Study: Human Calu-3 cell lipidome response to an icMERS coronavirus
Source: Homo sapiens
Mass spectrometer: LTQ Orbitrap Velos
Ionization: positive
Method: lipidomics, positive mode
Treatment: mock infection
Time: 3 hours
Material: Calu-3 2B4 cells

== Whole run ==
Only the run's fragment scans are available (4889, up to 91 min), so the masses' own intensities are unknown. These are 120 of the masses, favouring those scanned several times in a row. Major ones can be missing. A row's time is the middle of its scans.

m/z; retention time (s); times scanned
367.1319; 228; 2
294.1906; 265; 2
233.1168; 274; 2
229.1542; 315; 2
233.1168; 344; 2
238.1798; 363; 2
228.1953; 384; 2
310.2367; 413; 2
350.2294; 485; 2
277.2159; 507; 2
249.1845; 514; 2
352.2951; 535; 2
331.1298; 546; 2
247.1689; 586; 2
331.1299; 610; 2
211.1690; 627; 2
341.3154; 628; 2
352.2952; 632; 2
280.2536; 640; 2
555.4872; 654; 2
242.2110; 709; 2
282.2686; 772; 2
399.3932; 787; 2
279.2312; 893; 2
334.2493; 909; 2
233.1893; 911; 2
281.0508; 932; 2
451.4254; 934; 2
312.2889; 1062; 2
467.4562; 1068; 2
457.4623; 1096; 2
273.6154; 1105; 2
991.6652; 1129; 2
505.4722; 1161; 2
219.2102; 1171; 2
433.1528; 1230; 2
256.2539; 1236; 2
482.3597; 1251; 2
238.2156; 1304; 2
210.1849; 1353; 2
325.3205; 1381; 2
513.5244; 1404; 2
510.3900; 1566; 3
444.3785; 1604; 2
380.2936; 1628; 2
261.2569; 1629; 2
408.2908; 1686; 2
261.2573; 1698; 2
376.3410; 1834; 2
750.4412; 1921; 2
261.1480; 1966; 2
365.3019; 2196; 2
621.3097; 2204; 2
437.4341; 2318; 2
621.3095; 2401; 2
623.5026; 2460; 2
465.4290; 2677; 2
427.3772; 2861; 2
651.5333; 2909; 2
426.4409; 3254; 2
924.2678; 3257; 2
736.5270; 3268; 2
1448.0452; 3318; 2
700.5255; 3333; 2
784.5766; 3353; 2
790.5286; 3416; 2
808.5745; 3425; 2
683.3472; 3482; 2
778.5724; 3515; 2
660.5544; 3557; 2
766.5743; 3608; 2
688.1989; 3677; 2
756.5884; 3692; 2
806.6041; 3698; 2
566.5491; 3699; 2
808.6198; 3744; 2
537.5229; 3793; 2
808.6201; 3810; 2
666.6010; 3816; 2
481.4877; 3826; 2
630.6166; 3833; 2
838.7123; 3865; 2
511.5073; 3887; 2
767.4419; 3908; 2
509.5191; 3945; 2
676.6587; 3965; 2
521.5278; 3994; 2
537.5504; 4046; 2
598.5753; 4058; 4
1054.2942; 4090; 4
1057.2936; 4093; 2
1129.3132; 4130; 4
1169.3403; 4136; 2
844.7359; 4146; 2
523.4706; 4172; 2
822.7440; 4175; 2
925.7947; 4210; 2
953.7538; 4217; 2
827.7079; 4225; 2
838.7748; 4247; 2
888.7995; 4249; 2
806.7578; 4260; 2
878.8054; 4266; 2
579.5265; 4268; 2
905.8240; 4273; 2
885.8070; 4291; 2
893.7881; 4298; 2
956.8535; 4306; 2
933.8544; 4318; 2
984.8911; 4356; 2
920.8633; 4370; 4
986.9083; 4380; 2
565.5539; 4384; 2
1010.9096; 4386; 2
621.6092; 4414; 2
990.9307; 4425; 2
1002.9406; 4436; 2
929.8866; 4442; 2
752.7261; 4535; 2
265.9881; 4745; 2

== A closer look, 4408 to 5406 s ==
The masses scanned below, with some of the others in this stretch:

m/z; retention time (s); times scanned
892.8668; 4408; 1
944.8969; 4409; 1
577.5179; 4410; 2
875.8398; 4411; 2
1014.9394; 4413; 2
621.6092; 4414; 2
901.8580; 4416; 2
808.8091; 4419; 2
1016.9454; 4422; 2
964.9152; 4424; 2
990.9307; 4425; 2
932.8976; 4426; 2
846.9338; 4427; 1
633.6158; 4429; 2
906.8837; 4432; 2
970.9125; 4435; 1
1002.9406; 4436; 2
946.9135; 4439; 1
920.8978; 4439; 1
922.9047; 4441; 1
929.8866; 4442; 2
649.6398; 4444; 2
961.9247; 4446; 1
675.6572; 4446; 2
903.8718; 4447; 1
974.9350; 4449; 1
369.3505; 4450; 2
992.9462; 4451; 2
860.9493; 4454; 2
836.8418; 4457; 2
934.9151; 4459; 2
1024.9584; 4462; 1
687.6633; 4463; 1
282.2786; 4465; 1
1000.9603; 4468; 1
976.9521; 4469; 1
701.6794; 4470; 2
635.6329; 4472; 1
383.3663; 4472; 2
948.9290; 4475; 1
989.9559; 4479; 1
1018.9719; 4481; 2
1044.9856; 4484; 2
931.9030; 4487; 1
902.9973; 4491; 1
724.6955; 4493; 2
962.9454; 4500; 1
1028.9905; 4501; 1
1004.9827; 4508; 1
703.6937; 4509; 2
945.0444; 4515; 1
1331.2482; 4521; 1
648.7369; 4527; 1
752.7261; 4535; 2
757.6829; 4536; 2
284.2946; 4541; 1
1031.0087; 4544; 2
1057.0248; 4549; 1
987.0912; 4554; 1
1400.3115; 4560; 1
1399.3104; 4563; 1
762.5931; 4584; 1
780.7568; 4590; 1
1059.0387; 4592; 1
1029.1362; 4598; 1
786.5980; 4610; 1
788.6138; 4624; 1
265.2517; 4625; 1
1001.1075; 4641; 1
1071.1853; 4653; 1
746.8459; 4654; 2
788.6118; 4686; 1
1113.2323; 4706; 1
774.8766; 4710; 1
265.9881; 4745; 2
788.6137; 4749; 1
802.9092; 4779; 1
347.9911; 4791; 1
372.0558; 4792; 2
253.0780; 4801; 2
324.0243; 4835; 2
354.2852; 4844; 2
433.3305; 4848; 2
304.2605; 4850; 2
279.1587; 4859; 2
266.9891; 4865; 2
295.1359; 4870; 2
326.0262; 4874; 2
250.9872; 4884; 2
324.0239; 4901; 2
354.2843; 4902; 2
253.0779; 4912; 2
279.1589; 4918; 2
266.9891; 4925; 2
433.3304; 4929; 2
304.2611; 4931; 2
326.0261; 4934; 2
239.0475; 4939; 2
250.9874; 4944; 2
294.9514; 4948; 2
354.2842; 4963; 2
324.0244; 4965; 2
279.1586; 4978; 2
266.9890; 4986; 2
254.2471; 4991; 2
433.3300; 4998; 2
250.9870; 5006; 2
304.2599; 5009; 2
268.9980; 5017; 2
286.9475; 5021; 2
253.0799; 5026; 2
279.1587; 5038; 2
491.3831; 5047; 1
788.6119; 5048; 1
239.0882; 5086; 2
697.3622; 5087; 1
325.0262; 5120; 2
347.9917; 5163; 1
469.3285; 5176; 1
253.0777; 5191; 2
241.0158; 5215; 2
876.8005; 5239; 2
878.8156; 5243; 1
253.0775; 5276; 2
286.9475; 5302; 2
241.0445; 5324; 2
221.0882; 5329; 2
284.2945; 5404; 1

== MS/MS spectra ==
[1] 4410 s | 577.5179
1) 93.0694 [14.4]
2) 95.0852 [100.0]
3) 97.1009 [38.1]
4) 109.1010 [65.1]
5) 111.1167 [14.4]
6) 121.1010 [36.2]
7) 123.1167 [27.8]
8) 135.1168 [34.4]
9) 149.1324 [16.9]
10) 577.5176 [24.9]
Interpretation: Composition C37H69O4+; not identified further. Estimated probability 1.00. Class: Glycerolipids.
Peak formulas, by exact mass: 577.5176: precursor; 149.1324: C11H17+; 135.1168: C10H15+; 123.1167: C9H15+; 121.1010: C9H13+; 111.1167: C8H15+; 109.1010: C8H13+; 97.1009: C7H13+; 95.0852: C7H11+; 93.0694: C7H9+

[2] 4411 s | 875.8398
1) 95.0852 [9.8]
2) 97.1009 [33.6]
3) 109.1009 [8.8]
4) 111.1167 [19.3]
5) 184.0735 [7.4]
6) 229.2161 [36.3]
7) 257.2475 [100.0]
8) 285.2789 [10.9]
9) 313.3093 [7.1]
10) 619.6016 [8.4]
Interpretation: C57H111O5+; most likely C57H110O5 as [M+H]+. No structure assigned. Estimated probability 0.94. Class: Glycerolipids.
Peak formulas, by exact mass: 619.6016: C41H79O3+; 313.3093: C20H41O2+; 285.2789: C18H37O2+; 257.2475: C16H33O2+; 229.2161: C14H29O2+; 111.1167: C8H15+; 109.1009: C8H13+; 97.1009: C7H13+; 95.0852: C7H11+

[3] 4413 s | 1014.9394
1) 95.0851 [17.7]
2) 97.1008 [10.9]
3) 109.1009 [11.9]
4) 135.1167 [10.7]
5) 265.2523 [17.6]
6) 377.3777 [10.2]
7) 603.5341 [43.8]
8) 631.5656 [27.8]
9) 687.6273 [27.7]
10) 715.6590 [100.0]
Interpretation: Level 3: TG 62:3 | C65H120O6 | [M+NH4]+.
Peak formulas, by exact mass: 715.6590: C47H87O4+; 687.6273: C45H83O4+; 631.5656: C41H75O4+; 603.5341: C39H71O4+; 377.3777: C26H49O+; 265.2523: C18H33O+; 135.1167: C10H15+; 109.1009: C8H13+; 97.1008: C7H13+; 95.0851: C7H11+

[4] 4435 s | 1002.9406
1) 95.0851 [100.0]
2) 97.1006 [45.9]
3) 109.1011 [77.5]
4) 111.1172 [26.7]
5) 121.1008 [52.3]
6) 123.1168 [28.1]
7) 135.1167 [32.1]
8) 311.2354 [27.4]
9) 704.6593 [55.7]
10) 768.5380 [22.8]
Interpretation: Best ion formula, uncertain: C64H124NO6+.
Peak formulas, by exact mass: 135.1167: C10H15+; 123.1168: C9H15+; 121.1008: C9H13+; 111.1172: C8H15+; 109.1011: C8H13+; 97.1006: C7H13+; 95.0851: C7H11+

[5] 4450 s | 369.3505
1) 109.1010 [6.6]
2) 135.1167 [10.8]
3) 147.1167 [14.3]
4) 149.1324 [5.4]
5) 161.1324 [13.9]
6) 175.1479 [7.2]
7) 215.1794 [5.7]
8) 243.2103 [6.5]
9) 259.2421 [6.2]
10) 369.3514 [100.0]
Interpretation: Composition C27H45+; not identified further. Estimated probability 1.00. Class: Steroids and steroid derivatives.
Peak formulas, by exact mass: 369.3514: precursor; 259.2421: C19H31+; 243.2103: C18H27+; 215.1794: C16H23+; 175.1479: C13H19+; 161.1324: C12H17+; 149.1324: C11H17+; 147.1167: C11H15+; 135.1167: C10H15+; 109.1010: C8H13+

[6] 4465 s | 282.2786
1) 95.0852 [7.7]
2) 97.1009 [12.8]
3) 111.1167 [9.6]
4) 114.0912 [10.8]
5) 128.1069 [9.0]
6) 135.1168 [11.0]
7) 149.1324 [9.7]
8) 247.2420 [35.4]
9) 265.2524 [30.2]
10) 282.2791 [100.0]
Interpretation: C18H35NO, seen as [M+H]+: FA 18:1 amide. The chain is known only by its carbons and double bonds. Class: fatty acid amide.
Peak formulas, by exact mass: 282.2791: precursor; 265.2524: C18H33O+ (loss of NH3); 247.2420: C18H31+ (loss of H2O + NH3); 149.1324: C11H17+; 135.1168: C10H15+; 128.1069: C7H14NO+; 114.0912: C6H12NO+; 111.1167: C8H15+; 97.1009: C7H13+; 95.0852: C7H11+

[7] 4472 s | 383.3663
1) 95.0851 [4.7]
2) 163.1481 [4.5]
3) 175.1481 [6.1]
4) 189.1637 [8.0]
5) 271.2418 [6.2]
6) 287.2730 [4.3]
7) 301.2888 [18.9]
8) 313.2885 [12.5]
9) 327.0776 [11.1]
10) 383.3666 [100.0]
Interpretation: Composition C28H47+; not identified further. Estimated probability 0.95. Class: Steroids and steroid derivatives.
Peak formulas, by exact mass: 383.3666: precursor; 313.2885: C23H37+ (loss of C5H10); 301.2888: C22H37+ (loss of C6H10); 287.2730: C21H35+ (loss of C7H12); 271.2418: C20H31+; 189.1637: C14H21+; 175.1481: C13H19+; 163.1481: C12H19+; 95.0851: C7H11+

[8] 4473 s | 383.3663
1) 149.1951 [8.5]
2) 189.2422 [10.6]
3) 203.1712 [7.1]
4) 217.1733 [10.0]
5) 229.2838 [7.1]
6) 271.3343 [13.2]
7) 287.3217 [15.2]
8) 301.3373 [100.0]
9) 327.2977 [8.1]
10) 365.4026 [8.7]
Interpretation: Composition C28H47+; not identified further. This scan alone may not settle the call. Some main peaks are unassigned, so the spectrum may be mixed.

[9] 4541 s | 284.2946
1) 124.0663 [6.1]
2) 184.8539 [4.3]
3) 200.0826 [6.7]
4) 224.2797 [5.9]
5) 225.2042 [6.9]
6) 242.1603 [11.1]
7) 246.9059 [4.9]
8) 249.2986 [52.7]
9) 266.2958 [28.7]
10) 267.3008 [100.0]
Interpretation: Best ion formula, uncertain: C18H38NO+. Some main peaks are unassigned, so the spectrum may be mixed.

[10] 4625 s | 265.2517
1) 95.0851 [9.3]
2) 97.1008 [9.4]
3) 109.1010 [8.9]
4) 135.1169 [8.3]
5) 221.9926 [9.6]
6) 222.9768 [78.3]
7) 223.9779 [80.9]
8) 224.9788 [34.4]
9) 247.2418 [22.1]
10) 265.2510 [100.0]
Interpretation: Composition C18H33O+; not identified further. Some main peaks are unassigned, so the spectrum may be mixed.

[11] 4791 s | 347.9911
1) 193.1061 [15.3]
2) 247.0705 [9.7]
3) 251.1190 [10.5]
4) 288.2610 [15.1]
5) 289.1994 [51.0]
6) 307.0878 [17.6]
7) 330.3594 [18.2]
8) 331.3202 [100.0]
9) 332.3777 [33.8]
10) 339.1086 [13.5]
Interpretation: No annotation.

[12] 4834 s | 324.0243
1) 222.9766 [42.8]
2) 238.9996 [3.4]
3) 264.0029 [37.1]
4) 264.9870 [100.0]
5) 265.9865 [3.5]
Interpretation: Neutral losses: C2H4O2 to 264.0029. Formula candidates: C8H16KNO8P+ 0.27.

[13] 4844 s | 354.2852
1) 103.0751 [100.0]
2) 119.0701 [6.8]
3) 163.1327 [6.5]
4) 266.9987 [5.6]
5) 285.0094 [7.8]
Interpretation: Best ion formula, uncertain: C17H40NO6+. Estimated probability 0.68. Class: Organooxygen compounds.
Structure candidates for C17H36O6 [M+NH4]+, most likely first: CCCCOCCOCCOCOCCOCCOCCCC, p=0.31; none of these, p=0.69
Peak formulas, by exact mass: 163.1327: C8H19O3+; 119.0701: C5H11O3+; 103.0751: C5H11O2+

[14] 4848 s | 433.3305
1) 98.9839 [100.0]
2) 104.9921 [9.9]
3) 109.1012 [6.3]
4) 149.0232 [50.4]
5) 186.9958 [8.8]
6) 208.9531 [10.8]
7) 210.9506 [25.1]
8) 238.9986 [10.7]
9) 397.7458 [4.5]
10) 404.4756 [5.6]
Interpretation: Best ion formula, uncertain: C27H45O4+. This scan alone may not settle the call. Some main peaks are unassigned, so the spectrum may be mixed.

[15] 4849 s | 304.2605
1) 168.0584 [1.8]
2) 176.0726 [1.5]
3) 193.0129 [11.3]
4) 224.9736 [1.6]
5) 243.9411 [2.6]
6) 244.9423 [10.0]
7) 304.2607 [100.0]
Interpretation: Best ion formula, uncertain: C18H35NNaO+. Another ion of the same compound would help confirm this.

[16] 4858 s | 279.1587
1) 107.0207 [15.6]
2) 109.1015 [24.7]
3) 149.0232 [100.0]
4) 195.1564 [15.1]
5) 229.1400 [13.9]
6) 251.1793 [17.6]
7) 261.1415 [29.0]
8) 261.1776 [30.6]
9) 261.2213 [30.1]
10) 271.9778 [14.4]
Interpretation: C16H23O4+; most likely C16H22O4 as [M+H]+. No structure assigned.

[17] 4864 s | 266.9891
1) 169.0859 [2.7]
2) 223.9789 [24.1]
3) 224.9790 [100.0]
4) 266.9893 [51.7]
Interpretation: Likely inorganic or metal-containing ion. Estimated probability 0.80.

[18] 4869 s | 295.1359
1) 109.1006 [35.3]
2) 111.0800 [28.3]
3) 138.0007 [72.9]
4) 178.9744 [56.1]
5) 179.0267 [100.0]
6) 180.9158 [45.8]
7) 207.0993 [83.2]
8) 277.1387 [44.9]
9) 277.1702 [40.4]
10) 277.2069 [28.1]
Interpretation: Fragments with one fitting formula: 111.0800 C7H11O+, 109.1006 C8H13+.

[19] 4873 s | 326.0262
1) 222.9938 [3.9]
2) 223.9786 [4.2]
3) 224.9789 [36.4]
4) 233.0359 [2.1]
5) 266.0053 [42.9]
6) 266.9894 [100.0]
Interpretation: Neutral losses: C2H4O2 to 266.0053. Formula candidates: C12H12N3O4S2+ 0.20.

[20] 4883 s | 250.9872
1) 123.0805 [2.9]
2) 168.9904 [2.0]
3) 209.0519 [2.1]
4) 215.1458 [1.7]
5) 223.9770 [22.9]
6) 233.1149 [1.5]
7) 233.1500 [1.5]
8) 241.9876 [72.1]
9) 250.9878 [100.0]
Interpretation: Likely inorganic or metal-containing ion. Estimated probability 0.80.

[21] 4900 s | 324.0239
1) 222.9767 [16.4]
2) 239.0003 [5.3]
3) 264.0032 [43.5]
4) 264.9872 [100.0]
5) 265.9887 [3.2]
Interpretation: Neutral losses: C2H4O2 to 264.0032. Formula candidates: C8H16KNO8P+ 0.57. If right, neutral C8H16NO8P, [M+K]+. If C8H16KNO8P+: fragment formulas: 264.9872 C6H11KO7P+, 264.0032 C6H12KNO6P+, 222.9767 C4H9KO6P+.

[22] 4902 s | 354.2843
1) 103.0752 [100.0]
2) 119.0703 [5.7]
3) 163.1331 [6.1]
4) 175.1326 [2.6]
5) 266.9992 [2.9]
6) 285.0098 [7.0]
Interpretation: Best ion formula, uncertain: C17H40NO6+. Estimated probability 0.68.
Structure candidates for C17H36O6 [M+NH4]+, most likely first: CCCCOCCOCCOCOCCOCCOCCCC, p=0.47; none of these, p=0.53
Peak formulas, by exact mass: 163.1331: C8H19O3+; 119.0703: C5H11O3+; 103.0752: C5H11O2+

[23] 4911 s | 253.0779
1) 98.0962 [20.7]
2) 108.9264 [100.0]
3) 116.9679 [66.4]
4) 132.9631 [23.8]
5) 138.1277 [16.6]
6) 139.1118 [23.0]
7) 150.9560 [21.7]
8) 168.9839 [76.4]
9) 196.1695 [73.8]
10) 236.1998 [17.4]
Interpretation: Fragments with one fitting formula: 98.0962 C6H12N+.

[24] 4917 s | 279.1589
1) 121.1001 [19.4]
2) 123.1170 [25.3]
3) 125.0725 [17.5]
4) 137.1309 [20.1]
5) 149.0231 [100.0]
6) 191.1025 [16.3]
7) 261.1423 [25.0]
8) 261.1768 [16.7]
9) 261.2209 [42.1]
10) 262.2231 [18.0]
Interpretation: C16H23O4+; most likely C16H22O4 as [M+H]+. No structure assigned.

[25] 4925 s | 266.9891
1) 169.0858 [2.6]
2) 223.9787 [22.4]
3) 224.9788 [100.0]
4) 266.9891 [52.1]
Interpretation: Likely inorganic or metal-containing ion. Estimated probability 0.80.

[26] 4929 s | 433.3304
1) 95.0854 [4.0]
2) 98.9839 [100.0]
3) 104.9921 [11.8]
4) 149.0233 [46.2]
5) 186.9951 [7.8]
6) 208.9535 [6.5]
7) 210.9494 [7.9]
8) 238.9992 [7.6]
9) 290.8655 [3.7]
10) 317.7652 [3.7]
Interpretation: Best ion formula, uncertain: C27H45O4+. This scan alone may not settle the call. Some main peaks are unassigned, so the spectrum may be mixed.

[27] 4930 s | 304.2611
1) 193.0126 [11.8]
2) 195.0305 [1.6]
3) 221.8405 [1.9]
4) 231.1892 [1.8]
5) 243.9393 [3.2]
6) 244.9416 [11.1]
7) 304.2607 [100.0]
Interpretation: Best ion formula, uncertain: C18H35NNaO+. Another ion of the same compound would help confirm this.

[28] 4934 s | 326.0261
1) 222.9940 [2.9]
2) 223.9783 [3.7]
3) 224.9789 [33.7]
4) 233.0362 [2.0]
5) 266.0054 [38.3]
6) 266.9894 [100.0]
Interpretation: Neutral losses: C2H4O2 to 266.0054. Formula candidates: C14H7F3NO5+ 0.32.

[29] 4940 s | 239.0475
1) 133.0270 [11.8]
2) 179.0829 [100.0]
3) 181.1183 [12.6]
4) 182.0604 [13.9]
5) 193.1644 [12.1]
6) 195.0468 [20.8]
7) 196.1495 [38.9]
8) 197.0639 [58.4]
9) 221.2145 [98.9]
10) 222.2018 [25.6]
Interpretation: Likely inorganic or metal-containing ion. This scan alone may not settle the call. Estimated probability 0.77.

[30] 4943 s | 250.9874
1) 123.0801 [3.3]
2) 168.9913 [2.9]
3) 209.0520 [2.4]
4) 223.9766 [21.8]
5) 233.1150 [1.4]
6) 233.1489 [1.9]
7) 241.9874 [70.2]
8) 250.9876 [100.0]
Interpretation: Likely inorganic or metal-containing ion. Estimated probability 0.80.

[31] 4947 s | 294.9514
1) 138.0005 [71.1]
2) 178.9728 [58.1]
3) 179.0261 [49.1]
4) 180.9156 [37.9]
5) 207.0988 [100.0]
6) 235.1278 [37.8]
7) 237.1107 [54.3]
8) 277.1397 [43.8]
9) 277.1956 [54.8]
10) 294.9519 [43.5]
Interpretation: Unknown.

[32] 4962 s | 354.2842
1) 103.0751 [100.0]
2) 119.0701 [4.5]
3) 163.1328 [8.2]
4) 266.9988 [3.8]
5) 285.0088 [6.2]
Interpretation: Best ion formula, uncertain: C17H40NO6+. Estimated probability 0.68. Class: Organooxygen compounds.
Structure candidates for C17H36O6 [M+NH4]+, most likely first: CCCCOCCOCCOCOCCOCCOCCCC, p=0.47; none of these, p=0.53
Peak formulas, by exact mass: 163.1328: C8H19O3+; 119.0701: C5H11O3+; 103.0751: C5H11O2+

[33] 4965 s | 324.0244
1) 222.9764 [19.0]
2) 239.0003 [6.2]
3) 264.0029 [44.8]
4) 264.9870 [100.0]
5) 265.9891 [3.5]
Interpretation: Neutral losses: C2H4O2 to 264.0029. Formula candidates: C8H16KNO8P+ 0.20.

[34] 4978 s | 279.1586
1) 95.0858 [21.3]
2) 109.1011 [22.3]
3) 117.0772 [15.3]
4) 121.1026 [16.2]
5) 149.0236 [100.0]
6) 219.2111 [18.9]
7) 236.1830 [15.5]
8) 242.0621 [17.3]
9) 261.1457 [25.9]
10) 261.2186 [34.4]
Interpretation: Fragments with one fitting formula: 109.1011 C8H13+, 95.0858 C7H11+.

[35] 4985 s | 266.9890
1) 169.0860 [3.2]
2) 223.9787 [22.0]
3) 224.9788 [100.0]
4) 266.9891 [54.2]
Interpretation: Likely inorganic or metal-containing ion. Estimated probability 0.80.

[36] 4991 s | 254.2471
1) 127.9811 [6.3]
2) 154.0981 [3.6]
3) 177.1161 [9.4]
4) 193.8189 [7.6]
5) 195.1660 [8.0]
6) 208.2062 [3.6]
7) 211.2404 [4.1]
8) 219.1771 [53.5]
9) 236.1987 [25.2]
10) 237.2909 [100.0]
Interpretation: Composition C16H32NO+; not identified further. This scan alone may not settle the call. Some main peaks are unassigned, so the spectrum may be mixed.

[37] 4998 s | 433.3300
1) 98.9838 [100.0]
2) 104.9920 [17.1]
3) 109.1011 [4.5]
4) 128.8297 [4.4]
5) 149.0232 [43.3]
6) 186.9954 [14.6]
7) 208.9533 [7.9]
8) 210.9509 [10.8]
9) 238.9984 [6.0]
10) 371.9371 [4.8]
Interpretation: Composition C27H45O4+; not identified further. This scan alone may not settle the call. Some main peaks are unassigned, so the spectrum may be mixed.

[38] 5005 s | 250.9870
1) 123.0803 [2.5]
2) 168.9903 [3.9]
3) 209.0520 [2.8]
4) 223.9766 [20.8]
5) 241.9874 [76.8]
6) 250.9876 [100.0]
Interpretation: Likely inorganic or metal-containing ion. Estimated probability 0.80.

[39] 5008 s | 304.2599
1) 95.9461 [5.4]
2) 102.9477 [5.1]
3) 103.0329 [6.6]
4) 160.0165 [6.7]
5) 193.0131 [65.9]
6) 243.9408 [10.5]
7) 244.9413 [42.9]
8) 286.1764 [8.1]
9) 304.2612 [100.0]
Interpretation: Composition C18H35NNaO+; not identified further. Another ion of the same compound would help confirm this.

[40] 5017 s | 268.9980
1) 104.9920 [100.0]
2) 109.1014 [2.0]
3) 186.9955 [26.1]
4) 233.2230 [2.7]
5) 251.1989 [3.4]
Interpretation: Probably not a sample metabolite as such: salt cluster ion, C6H9O6Na4+. Estimated probability 0.97.

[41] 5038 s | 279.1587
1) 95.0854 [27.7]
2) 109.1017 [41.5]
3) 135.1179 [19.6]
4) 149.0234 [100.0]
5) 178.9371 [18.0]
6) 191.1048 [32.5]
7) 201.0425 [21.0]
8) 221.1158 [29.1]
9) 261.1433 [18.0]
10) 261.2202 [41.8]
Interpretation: C16H23O4+; most likely C16H22O4 as [M+H]+. No structure assigned.

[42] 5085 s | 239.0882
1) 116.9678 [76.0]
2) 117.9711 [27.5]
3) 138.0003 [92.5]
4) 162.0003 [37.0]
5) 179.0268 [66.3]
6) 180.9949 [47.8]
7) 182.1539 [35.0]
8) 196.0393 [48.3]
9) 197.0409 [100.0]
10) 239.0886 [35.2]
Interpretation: Neutral losses: C3H6 to 197.0409.

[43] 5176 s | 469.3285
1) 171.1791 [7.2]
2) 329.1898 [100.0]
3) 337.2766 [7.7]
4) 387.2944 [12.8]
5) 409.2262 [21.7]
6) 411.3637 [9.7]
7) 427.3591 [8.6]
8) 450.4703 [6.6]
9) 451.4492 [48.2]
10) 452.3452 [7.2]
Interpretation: Best ion formula, uncertain: C28H46NaO4+. Another ion of the same compound would help confirm this.

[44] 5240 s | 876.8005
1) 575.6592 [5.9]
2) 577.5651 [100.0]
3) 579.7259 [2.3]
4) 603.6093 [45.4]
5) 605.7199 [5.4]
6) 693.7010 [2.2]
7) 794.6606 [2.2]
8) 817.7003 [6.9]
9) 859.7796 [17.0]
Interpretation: Composition C55H106NO6+; not identified further. This scan alone may not settle the call.

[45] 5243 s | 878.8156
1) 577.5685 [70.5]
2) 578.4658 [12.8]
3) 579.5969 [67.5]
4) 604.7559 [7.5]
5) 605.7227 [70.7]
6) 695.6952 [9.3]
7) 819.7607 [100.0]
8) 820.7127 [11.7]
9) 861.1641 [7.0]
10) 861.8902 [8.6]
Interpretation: Best ion formula, uncertain: C55H108NO6+.

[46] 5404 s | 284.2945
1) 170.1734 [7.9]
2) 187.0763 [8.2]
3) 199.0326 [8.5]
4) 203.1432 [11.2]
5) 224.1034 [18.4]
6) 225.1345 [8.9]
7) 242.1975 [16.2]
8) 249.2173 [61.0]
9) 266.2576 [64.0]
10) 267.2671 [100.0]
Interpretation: Best ion formula, uncertain: C18H38NO+. Some main peaks are unassigned, so the spectrum may be mixed.

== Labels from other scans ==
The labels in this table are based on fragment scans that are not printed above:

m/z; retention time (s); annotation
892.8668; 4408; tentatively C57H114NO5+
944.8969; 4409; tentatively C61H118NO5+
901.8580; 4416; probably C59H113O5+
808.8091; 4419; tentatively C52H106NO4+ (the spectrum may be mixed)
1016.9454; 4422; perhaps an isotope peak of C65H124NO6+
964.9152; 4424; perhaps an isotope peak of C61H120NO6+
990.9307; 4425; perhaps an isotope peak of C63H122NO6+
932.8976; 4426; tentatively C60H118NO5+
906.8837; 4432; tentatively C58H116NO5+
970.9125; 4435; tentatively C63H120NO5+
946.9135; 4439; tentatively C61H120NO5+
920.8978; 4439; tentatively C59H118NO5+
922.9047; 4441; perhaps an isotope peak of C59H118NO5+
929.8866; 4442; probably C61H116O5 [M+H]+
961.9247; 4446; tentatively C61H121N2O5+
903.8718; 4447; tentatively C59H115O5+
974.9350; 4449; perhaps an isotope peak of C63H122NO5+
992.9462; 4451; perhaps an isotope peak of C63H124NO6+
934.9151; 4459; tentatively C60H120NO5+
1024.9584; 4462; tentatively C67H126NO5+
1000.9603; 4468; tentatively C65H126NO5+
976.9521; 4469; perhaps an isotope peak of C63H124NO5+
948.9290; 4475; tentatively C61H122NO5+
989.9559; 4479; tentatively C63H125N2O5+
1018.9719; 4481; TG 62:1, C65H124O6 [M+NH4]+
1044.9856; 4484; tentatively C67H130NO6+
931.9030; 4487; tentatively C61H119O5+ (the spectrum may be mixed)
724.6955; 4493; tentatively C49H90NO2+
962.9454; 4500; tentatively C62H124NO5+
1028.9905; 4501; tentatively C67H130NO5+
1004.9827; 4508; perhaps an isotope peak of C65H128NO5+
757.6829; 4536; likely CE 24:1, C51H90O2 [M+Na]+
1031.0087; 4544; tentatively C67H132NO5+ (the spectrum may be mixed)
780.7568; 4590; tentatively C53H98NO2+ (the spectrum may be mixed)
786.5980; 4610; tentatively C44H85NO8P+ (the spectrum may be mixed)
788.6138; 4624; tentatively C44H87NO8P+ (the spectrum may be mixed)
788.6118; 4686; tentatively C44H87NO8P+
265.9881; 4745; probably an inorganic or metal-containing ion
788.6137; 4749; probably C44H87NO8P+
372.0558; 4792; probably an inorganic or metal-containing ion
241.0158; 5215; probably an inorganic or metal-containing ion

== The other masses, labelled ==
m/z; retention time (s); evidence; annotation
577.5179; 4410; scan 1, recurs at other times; C37H69O4+ (perhaps background, or a peak's tail)
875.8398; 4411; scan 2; probably C57H110O5 [M+H]+
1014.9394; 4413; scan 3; TG 62:3, C65H120O6 [M+NH4]+
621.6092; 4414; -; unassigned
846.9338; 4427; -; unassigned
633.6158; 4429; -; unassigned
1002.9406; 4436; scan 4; tentatively C64H124NO6+
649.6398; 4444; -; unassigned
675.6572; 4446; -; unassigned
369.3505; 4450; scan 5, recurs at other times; C27H45+ (perhaps background, or a peak's tail)
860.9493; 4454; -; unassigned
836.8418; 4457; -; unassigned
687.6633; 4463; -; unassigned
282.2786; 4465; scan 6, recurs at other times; putatively FA 18:1 amide, C18H35NO [M+H]+, usually a lab contaminant (perhaps background, or a peak's tail)
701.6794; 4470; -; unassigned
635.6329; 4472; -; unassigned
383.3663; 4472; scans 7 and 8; C28H47+
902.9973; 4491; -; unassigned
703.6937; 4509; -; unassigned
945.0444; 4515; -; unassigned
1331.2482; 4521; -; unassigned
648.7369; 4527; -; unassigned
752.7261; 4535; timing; probably [M+NH4]+ of the molecule that gives 757.6829 (likely CE 24:1)
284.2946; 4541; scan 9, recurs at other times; tentatively C18H38NO+ (the spectrum may be mixed) (perhaps background, or a peak's tail)
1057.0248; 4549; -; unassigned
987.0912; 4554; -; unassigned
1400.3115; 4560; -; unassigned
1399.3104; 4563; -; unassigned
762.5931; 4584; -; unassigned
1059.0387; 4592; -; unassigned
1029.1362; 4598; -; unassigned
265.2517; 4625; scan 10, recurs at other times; probably C18H33O+ (the spectrum may be mixed) (perhaps background, or a peak's tail)
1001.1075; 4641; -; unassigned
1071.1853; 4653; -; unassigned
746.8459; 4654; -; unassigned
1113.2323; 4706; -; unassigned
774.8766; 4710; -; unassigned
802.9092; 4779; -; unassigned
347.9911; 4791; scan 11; unassigned
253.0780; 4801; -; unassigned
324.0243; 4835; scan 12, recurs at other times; unassigned (perhaps background, or a peak's tail)
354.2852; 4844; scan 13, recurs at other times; tentatively C17H40NO6+ (perhaps background, or a peak's tail)
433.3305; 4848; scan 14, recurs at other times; tentatively C27H45O4+ (the spectrum may be mixed) (perhaps background, or a peak's tail)
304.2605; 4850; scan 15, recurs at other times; tentatively C18H35NNaO+ (perhaps background, or a peak's tail)
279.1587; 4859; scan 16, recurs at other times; probably C16H22O4 [M+H]+ (perhaps background, or a peak's tail)
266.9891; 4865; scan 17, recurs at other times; probably an inorganic or metal-containing ion (perhaps background, or a peak's tail)
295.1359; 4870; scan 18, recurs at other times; unassigned (perhaps background, or a peak's tail)
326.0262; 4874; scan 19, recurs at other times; unassigned (perhaps background, or a peak's tail)
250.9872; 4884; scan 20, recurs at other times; probably an inorganic or metal-containing ion (perhaps background, or a peak's tail)
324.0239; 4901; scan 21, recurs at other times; unassigned (perhaps background, or a peak's tail)
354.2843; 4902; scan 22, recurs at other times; tentatively C17H40NO6+ (perhaps background, or a peak's tail)
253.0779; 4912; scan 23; unassigned
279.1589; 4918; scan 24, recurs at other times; probably C16H22O4 [M+H]+ (perhaps background, or a peak's tail)
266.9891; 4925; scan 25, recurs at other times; probably an inorganic or metal-containing ion (perhaps background, or a peak's tail)
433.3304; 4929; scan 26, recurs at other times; tentatively C27H45O4+ (the spectrum may be mixed) (perhaps background, or a peak's tail)
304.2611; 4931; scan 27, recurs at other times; tentatively C18H35NNaO+ (perhaps background, or a peak's tail)
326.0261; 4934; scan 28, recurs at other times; unassigned (perhaps background, or a peak's tail)
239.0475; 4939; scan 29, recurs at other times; probably an inorganic or metal-containing ion (perhaps background, or a peak's tail)
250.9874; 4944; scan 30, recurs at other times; probably an inorganic or metal-containing ion (perhaps background, or a peak's tail)
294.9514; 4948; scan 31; unassigned
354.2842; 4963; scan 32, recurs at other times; tentatively C17H40NO6+ (perhaps background, or a peak's tail)
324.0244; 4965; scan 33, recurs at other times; unassigned (perhaps background, or a peak's tail)
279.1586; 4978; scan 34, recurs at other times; unassigned (perhaps background, or a peak's tail)
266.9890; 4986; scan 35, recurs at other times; probably an inorganic or metal-containing ion (perhaps background, or a peak's tail)
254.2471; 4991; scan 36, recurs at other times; probably C16H32NO+ (the spectrum may be mixed) (perhaps background, or a peak's tail)
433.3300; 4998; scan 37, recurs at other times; probably C27H45O4+ (the spectrum may be mixed) (perhaps background, or a peak's tail)
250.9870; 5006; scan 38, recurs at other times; probably an inorganic or metal-containing ion (perhaps background, or a peak's tail)
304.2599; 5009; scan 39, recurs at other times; probably C18H35NNaO+ (perhaps background, or a peak's tail)
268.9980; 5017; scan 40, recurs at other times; probably a salt cluster ion (perhaps background, or a peak's tail)
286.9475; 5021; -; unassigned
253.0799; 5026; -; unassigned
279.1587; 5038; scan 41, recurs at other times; probably C16H22O4 [M+H]+ (perhaps background, or a peak's tail)
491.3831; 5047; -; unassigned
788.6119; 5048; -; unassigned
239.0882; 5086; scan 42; unassigned
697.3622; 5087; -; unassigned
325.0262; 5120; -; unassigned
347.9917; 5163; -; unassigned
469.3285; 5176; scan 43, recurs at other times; tentatively C28H46NaO4+ (perhaps background, or a peak's tail)
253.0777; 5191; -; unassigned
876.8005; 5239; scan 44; probably C55H106NO6+
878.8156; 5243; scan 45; tentatively C55H108NO6+
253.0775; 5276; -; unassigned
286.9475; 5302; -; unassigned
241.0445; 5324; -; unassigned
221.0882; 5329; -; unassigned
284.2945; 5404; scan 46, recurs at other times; tentatively C18H38NO+ (the spectrum may be mixed) (perhaps background, or a peak's tail)

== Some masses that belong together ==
- At 4536 s, 2 masses probably come from one molecule, likely CE 24:1 (C51H90O2): 757.6829 [M+Na]+ and 752.7261 [M+NH4]+.